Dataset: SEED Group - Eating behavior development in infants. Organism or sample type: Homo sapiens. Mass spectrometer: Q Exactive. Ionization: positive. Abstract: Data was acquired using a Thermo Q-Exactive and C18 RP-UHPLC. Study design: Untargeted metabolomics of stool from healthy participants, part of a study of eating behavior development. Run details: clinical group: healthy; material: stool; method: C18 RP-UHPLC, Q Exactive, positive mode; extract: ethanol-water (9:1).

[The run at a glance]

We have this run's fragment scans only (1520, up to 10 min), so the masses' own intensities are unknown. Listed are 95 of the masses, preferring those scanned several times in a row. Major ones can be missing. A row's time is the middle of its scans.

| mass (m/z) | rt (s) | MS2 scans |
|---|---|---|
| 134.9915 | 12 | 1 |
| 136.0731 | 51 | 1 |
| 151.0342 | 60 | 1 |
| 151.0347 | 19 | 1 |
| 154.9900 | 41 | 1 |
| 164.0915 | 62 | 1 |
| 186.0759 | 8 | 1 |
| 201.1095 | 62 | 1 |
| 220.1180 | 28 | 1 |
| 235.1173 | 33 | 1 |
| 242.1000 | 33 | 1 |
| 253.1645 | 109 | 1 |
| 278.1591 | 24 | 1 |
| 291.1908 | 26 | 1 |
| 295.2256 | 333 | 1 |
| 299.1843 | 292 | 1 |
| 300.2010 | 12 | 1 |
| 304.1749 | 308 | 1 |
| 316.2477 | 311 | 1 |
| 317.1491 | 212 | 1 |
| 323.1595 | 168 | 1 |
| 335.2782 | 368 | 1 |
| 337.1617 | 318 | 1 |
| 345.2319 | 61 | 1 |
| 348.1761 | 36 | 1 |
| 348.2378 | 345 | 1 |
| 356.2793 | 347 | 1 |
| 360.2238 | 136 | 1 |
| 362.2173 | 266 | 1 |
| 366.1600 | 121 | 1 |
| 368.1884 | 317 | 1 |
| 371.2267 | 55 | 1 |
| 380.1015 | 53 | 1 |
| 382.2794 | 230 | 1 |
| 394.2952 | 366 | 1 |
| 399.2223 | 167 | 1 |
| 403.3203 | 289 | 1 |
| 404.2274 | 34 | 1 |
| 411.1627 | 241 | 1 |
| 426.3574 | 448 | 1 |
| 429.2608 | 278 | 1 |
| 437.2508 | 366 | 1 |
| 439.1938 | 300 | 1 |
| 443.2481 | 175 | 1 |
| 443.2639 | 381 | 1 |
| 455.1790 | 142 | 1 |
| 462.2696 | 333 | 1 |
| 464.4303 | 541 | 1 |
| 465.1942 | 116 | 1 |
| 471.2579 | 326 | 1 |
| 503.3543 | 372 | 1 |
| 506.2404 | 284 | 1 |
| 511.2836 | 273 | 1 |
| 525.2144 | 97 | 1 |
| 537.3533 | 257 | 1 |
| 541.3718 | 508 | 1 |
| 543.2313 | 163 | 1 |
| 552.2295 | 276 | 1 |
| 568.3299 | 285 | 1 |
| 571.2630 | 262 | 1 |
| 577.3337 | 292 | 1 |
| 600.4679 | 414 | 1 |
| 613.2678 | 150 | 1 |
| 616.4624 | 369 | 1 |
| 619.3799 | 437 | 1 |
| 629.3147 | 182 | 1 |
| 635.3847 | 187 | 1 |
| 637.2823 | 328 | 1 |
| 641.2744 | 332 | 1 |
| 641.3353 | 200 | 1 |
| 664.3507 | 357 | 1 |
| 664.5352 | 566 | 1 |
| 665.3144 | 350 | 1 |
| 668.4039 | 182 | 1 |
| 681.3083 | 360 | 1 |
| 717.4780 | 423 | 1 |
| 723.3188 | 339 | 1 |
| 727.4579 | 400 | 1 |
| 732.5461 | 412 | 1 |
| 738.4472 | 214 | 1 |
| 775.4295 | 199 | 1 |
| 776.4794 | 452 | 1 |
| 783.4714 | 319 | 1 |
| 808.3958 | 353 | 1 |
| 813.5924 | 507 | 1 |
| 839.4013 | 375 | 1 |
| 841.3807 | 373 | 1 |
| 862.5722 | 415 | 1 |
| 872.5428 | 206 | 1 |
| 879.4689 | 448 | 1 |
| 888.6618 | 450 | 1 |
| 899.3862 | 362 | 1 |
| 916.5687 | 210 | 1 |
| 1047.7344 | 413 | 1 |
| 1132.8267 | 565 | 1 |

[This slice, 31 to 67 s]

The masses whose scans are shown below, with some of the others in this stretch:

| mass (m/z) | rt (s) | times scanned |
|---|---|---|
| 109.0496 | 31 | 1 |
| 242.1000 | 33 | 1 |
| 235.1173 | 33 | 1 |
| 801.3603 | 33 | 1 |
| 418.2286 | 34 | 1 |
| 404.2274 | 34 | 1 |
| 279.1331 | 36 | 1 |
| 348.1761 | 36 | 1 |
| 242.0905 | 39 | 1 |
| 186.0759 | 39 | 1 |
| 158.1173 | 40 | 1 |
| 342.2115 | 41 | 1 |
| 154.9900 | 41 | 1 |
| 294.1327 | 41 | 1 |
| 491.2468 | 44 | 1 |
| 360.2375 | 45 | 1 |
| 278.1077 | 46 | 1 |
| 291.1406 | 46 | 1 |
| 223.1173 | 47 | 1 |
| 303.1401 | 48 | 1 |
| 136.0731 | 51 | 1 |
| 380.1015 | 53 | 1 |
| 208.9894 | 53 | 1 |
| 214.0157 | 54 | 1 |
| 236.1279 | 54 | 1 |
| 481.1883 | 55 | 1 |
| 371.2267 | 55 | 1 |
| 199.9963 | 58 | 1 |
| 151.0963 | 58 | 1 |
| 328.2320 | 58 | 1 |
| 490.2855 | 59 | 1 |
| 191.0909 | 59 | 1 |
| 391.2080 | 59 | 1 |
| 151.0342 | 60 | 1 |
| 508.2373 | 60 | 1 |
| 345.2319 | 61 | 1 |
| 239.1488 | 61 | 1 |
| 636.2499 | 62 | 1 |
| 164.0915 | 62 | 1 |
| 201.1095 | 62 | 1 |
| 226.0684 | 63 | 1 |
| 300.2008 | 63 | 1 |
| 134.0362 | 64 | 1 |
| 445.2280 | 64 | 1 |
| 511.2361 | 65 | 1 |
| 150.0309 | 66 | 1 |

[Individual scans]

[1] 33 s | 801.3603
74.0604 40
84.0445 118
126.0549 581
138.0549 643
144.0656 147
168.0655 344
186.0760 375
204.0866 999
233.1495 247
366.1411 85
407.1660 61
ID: Composition C32H57N4O19+; not identified further. Likely class: Organooxygen compounds.
Peak assignments: m/z 74.0604 C3H8NO+; m/z 84.0445 C4H6NO+; m/z 126.0549 C6H8NO2+; m/z 138.0549 C7H8NO2+; m/z 144.0656 C6H10NO3+; m/z 168.0655 C8H10NO3+; m/z 186.0760 C8H12NO4+; m/z 204.0866 C8H14NO5+; m/z 233.1495 C10H21N2O4+; m/z 407.1660 C16H27N2O10+

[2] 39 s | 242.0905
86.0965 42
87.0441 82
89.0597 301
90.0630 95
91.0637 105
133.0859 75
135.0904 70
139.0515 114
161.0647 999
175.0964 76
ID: Small ions: 89.0597 C4H9O2+, 87.0441 C4H7O2+. Commonly read as 89.0597 (polyethylene glycol unit), though other structures fit. No confident formula. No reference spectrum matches.

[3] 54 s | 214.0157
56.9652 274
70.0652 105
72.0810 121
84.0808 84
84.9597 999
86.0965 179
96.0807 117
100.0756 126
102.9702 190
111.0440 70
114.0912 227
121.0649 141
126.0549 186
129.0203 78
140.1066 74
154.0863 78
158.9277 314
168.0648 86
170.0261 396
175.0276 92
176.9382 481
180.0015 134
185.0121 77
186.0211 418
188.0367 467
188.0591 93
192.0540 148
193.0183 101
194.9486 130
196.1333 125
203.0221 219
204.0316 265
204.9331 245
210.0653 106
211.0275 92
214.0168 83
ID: Precursor loses CO to 186.0211, CO2 to 170.0261. Small ions: 126.0549 C6H8NO2+, 111.0440 C6H7O2+. No confident formula. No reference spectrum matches.

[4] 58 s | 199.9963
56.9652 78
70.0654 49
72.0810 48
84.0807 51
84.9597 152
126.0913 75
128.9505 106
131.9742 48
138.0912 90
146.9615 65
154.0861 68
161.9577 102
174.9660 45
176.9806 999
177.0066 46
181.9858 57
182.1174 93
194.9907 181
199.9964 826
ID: Likely inorganic or metal-containing ion.

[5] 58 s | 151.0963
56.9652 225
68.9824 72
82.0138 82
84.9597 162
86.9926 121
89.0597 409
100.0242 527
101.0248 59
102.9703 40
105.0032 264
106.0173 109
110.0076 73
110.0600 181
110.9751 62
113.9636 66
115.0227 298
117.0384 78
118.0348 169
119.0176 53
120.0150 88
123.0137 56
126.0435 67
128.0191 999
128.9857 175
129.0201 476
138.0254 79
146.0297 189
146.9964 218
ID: C6H15O4+; most likely C6H14O4 as [M+H]+. No structure assigned. Much of the strong signal is not assigned to this ion.

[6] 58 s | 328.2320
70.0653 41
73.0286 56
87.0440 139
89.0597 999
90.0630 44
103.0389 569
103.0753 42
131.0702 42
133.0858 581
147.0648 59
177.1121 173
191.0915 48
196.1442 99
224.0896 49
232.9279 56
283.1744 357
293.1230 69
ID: C14H34NO7+; most likely C14H30O7 as [M+NH4]+. No structure assigned. Likely class: Organooxygen compounds.
Peak assignments: m/z 73.0286 C3H5O2+; m/z 87.0440 C4H7O2+; m/z 89.0597 C4H9O2+; m/z 103.0389 C4H7O3+; m/z 103.0753 C5H11O2+; m/z 131.0702 C6H11O3+; m/z 147.0648 C6H11O4+; m/z 177.1121 C8H17O4+; m/z 283.1744 C12H27O7+ (C2H7N lost)
Possible structures for C14H30O7 [M+NH4]+ (probability): CCOCCOCCOCCOCCOCCOCCO, p=0.38; CCC(O)COCCOCCOCCOCCOCCO, p=0.04; not listed, p=0.58

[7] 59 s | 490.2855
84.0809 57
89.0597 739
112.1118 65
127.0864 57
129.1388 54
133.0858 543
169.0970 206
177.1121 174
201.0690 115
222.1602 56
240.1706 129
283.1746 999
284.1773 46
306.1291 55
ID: Small ions: 169.0970 C8H13N2O2+, 129.1388 C7H17N2+, 127.0864 C6H11N2O+, 112.1118 C7H14N+, 89.0597 C4H9O2+, 84.0809 C5H10N+. Commonly read as 89.0597 (polyethylene glycol unit), though other structures fit. No confident formula. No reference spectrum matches.

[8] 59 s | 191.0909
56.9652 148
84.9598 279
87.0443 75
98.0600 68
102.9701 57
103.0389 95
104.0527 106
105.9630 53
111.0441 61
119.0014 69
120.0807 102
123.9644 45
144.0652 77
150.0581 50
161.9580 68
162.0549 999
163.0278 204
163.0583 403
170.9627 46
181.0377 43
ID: Small ions: 144.0652 C6H10NO3+, 120.0807 C8H10N+, 103.0389 C4H7O3+, 98.0600 C5H8NO+, 87.0443 C4H7O2+. No confident formula. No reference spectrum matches.

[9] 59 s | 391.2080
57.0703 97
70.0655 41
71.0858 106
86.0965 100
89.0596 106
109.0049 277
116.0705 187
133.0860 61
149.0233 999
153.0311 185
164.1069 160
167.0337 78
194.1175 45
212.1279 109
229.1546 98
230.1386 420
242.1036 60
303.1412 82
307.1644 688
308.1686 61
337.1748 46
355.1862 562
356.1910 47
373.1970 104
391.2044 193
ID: C17H31N2O8+; most likely C17H30N2O8 as [M+H]+. No structure assigned. Likely class: Carboxylic acids and derivatives. A better scan would help confirm this.
Peak assignments: m/z 57.0703 C4H9+; m/z 70.0655 C4H8N+; m/z 71.0858 C5H11+; m/z 86.0965 C5H12N+; m/z 89.0596 C4H9O2+; m/z 116.0705 C5H10NO2+; m/z 149.0233 C8H5O3+; m/z 164.1069 C10H14NO+; m/z 167.0337 C8H7O4+; m/z 194.1175 C11H16NO2+ (C6H15NO6 lost); m/z 212.1279 C11H18NO3+ (C6H13NO5 lost); m/z 229.1546 C11H21N2O3+ (C6H10O5 lost); m/z 230.1386 C11H20NO4+ (C6H11NO4 lost); m/z 307.1644 C16H23N2O4+; m/z 337.1748 C17H25N2O5+ (3 H2O lost); m/z 355.1862 C17H27N2O6+ (2 H2O lost); m/z 373.1970 C17H29N2O7+ (H2O lost); m/z 391.2044 C17H31N2O8+ (precursor)
Possible structures for C17H30N2O8 [M+H]+ (probability): CC(C)CC(NCC(=O)C(O)C(O)C(O)CO)C(=O)N1CCCC1C(=O)O (in silico), p=0.12; not listed, p=0.88

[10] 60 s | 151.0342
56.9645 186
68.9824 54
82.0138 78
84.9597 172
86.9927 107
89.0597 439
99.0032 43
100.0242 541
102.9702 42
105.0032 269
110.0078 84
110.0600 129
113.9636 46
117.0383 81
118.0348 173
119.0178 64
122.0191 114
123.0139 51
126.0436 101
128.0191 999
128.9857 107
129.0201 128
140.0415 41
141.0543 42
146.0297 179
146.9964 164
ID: Reads as magnesium adduct ion (MgC5H7N2O2+).

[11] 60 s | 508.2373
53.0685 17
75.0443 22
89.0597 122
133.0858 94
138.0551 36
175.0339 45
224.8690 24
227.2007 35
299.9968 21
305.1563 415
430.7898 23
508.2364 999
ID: C20H39NNaO12+; most likely C20H39NO12 as [M+Na]+. No structure assigned.
Peak assignments: m/z 75.0443 C3H7O2+; m/z 89.0597 C4H9O2+; m/z 138.0551 C7H8NO2+; m/z 227.2007 C14H27O2+; m/z 305.1563 C12H26NaO7+; m/z 508.2364 C20H39NNaO12+ (precursor)
Possible structures for C20H39NO12 [M+Na]+ (probability): CC(=O)NC1C(OCCOCCOCCOCCOCCOCCO)OC(CO)C(O)C1O (in silico), p=0.23; not listed, p=0.77

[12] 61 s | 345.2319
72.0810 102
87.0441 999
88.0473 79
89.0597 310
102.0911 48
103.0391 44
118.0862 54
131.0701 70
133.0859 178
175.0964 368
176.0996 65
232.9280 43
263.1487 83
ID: Small ions: 131.0701 C6H11O3+, 118.0862 C5H12NO2+, 89.0597 C4H9O2+, 87.0441 C4H7O2+, 72.0810 C4H10N+. Commonly read as 89.0597 (polyethylene glycol unit), though other structures fit. No confident formula. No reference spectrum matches.

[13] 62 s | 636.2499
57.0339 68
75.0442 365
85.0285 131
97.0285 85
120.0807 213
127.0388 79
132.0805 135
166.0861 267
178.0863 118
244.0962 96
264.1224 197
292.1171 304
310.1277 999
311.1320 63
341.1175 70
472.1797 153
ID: C27H42NO16+; most likely C27H41NO16 as [M+H]+. No structure assigned. Likely class: Organooxygen compounds.
Peak assignments: m/z 57.0339 C3H5O+; m/z 75.0442 C3H7O2+; m/z 85.0285 C4H5O2+; m/z 97.0285 C5H5O2+; m/z 120.0807 C8H10N+; m/z 127.0388 C6H7O3+; m/z 132.0805 C9H10N+; m/z 166.0861 C9H12NO2+; m/z 178.0863 C10H12NO2+; m/z 244.0962 C14H14NO3+; m/z 264.1224 C14H18NO4+; m/z 292.1171 C15H18NO5+; m/z 310.1277 C15H20NO6+; m/z 341.1175 C23H17O3+; m/z 472.1797 C21H30NO11+ (C6H12O5 lost)

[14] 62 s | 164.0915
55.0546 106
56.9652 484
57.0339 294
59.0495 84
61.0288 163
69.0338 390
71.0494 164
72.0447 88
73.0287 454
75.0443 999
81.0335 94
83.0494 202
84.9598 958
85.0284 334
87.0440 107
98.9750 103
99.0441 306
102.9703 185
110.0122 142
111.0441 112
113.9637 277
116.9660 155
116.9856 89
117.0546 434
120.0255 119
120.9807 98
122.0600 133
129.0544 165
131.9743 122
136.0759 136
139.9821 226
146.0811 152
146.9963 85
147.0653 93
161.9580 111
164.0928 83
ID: Best ion formula, uncertain: C6H14NO4+.
Peak assignments: m/z 55.0546 C4H7+ (C2H7NO4 lost); m/z 57.0339 C3H5O+ (C3H9NO3 lost); m/z 59.0495 C3H7O+ (C3H7NO3 lost); m/z 61.0288 C2H5O2+ (C4H9NO2 lost); m/z 69.0338 C4H5O+; m/z 71.0494 C4H7O+ (C2H7NO3 lost); m/z 72.0447 C3H6NO+ (C3H8O3 lost); m/z 73.0287 C3H5O2+ (C3H9NO2 lost); m/z 75.0443 C3H7O2+ (C3H7NO2 lost); m/z 81.0335 C5H5O+; m/z 83.0494 C5H7O+; m/z 85.0284 C4H5O2+; m/z 87.0440 C4H7O2+ (C2H7NO2 lost); m/z 99.0441 C5H7O2+; m/z 111.0441 C6H7O2+ (2 H2O + NH3 lost); m/z 117.0546 C5H9O3+ (CH5NO lost); m/z 129.0544 C6H9O3+ (H2O + NH3 lost); m/z 146.0811 C6H12NO3+ (H2O lost); m/z 147.0653 C6H11O4+ (NH3 lost); m/z 164.0928 C6H14NO4+ (precursor)

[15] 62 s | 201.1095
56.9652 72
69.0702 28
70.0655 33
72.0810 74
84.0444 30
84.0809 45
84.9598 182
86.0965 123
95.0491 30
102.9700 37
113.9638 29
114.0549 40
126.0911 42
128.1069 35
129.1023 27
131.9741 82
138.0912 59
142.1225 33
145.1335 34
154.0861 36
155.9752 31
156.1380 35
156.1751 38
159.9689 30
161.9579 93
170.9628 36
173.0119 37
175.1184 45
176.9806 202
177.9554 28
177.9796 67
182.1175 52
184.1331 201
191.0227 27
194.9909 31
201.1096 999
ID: Small ions: 154.0861 C8H12NO2+, 129.1023 C6H13N2O+, 128.1069 C7H14NO+, 126.0911 C7H12NO+, 84.0809 C5H10N+, 72.0810 C4H10N+, 70.0655 C4H8N+. Commonly read as 84.0809 (lysine or pipecolate immonium), 70.0655 (proline immonium), though other structures fit. No confident formula. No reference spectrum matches.

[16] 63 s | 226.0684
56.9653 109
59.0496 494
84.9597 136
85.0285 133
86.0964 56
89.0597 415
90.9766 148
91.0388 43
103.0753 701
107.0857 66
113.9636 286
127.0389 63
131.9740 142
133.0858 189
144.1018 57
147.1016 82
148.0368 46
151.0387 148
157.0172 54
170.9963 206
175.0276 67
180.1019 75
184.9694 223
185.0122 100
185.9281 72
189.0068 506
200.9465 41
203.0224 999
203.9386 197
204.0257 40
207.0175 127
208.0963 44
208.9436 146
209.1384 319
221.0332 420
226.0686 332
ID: Best ion formula, uncertain: C8H13NNaO5+. Another ion of the same compound would help confirm this. Much of the strong signal is not assigned to this ion.

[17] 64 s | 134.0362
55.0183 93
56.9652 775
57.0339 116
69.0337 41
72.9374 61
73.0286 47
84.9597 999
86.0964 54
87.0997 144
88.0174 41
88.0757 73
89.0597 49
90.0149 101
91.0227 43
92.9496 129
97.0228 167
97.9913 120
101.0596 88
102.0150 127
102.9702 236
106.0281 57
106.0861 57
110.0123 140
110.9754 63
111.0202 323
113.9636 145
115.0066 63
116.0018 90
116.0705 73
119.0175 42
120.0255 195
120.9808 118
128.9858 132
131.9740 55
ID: Reads as calcium adduct ion (CaC2H10N2O2+).

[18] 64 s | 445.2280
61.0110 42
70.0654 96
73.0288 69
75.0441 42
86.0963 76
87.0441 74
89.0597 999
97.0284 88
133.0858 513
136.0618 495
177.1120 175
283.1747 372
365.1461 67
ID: Best ion formula, uncertain: C18H37O12+.
Peak assignments: m/z 73.0288 C3H5O2+; m/z 75.0441 C3H7O2+; m/z 87.0441 C4H7O2+; m/z 89.0597 C4H9O2+; m/z 97.0284 C5H5O2+; m/z 177.1120 C8H17O4+; m/z 283.1747 C12H27O7+ (C6H10O5 lost)

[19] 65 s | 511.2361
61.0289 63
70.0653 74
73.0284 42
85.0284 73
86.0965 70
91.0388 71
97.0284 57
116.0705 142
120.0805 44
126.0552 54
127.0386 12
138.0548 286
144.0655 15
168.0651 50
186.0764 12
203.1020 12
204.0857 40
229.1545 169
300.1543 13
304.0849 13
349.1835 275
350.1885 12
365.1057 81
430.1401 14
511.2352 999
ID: Precursor loses C6H10O5 to 349.1835. Small ions: 144.0655 C6H10NO3+, 138.0548 C7H8NO2+, 126.0552 C6H8NO2+, 120.0805 C8H10N+, 116.0705 C5H10NO2+, 97.0284 C5H5O2+, 91.0388 C3H7O3+, 86.0965 C5H12N+, 85.0284 C4H5O2+, 73.0284 C3H5O2+, 70.0653 C4H8N+, 61.0289 C2H5O2+. Commonly read as 120.0805 (phenylalanine immonium), 86.0965 (leucine or isoleucine immonium), 70.0653 (proline immonium), though other structures fit. No confident formula. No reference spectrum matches.

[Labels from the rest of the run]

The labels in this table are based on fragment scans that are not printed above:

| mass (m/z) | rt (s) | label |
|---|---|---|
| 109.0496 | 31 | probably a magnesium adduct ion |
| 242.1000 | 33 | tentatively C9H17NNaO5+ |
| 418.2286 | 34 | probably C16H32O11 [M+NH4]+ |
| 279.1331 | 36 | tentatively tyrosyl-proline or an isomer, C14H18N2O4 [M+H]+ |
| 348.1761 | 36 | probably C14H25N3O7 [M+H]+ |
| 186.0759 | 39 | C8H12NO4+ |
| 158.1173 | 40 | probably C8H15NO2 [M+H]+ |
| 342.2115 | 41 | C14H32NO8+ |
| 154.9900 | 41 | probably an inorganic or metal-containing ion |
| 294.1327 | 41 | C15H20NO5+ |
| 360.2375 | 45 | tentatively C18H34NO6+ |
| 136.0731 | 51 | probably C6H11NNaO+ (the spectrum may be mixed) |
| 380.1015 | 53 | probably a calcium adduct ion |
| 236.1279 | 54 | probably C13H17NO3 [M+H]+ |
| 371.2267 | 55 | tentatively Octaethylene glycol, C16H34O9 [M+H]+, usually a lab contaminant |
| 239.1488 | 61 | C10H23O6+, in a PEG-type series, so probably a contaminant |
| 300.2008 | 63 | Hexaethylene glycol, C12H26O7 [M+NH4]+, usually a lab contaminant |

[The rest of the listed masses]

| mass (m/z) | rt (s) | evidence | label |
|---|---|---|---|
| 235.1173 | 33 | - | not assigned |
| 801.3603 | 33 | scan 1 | C32H57N4O19+ |
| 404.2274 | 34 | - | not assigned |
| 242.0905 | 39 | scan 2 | not assigned |
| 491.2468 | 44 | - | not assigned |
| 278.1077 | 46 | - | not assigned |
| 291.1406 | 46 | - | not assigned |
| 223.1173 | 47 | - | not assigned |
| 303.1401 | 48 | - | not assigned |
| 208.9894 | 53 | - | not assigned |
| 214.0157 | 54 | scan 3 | not assigned |
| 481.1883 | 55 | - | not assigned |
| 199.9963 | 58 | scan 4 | probably an inorganic or metal-containing ion |
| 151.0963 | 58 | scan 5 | probably C6H14O4 [M+H]+ (the spectrum may be mixed) |
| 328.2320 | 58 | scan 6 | probably C14H30O7 [M+NH4]+ |
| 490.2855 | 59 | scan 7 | not assigned |
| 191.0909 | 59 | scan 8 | not assigned |
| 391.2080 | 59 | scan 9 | probably C17H30N2O8 [M+H]+ |
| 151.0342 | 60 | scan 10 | probably a magnesium adduct ion |
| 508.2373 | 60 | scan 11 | probably C20H39NO12 [M+Na]+ |
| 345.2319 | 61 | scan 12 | not assigned |
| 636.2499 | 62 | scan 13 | probably C27H41NO16 [M+H]+ |
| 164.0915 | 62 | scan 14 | tentatively C6H14NO4+ |
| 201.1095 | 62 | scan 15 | not assigned |
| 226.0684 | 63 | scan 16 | tentatively C8H13NNaO5+ (the spectrum may be mixed) |
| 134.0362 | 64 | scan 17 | probably a calcium adduct ion |
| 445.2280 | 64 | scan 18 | tentatively C18H37O12+ |
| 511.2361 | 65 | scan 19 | not assigned |
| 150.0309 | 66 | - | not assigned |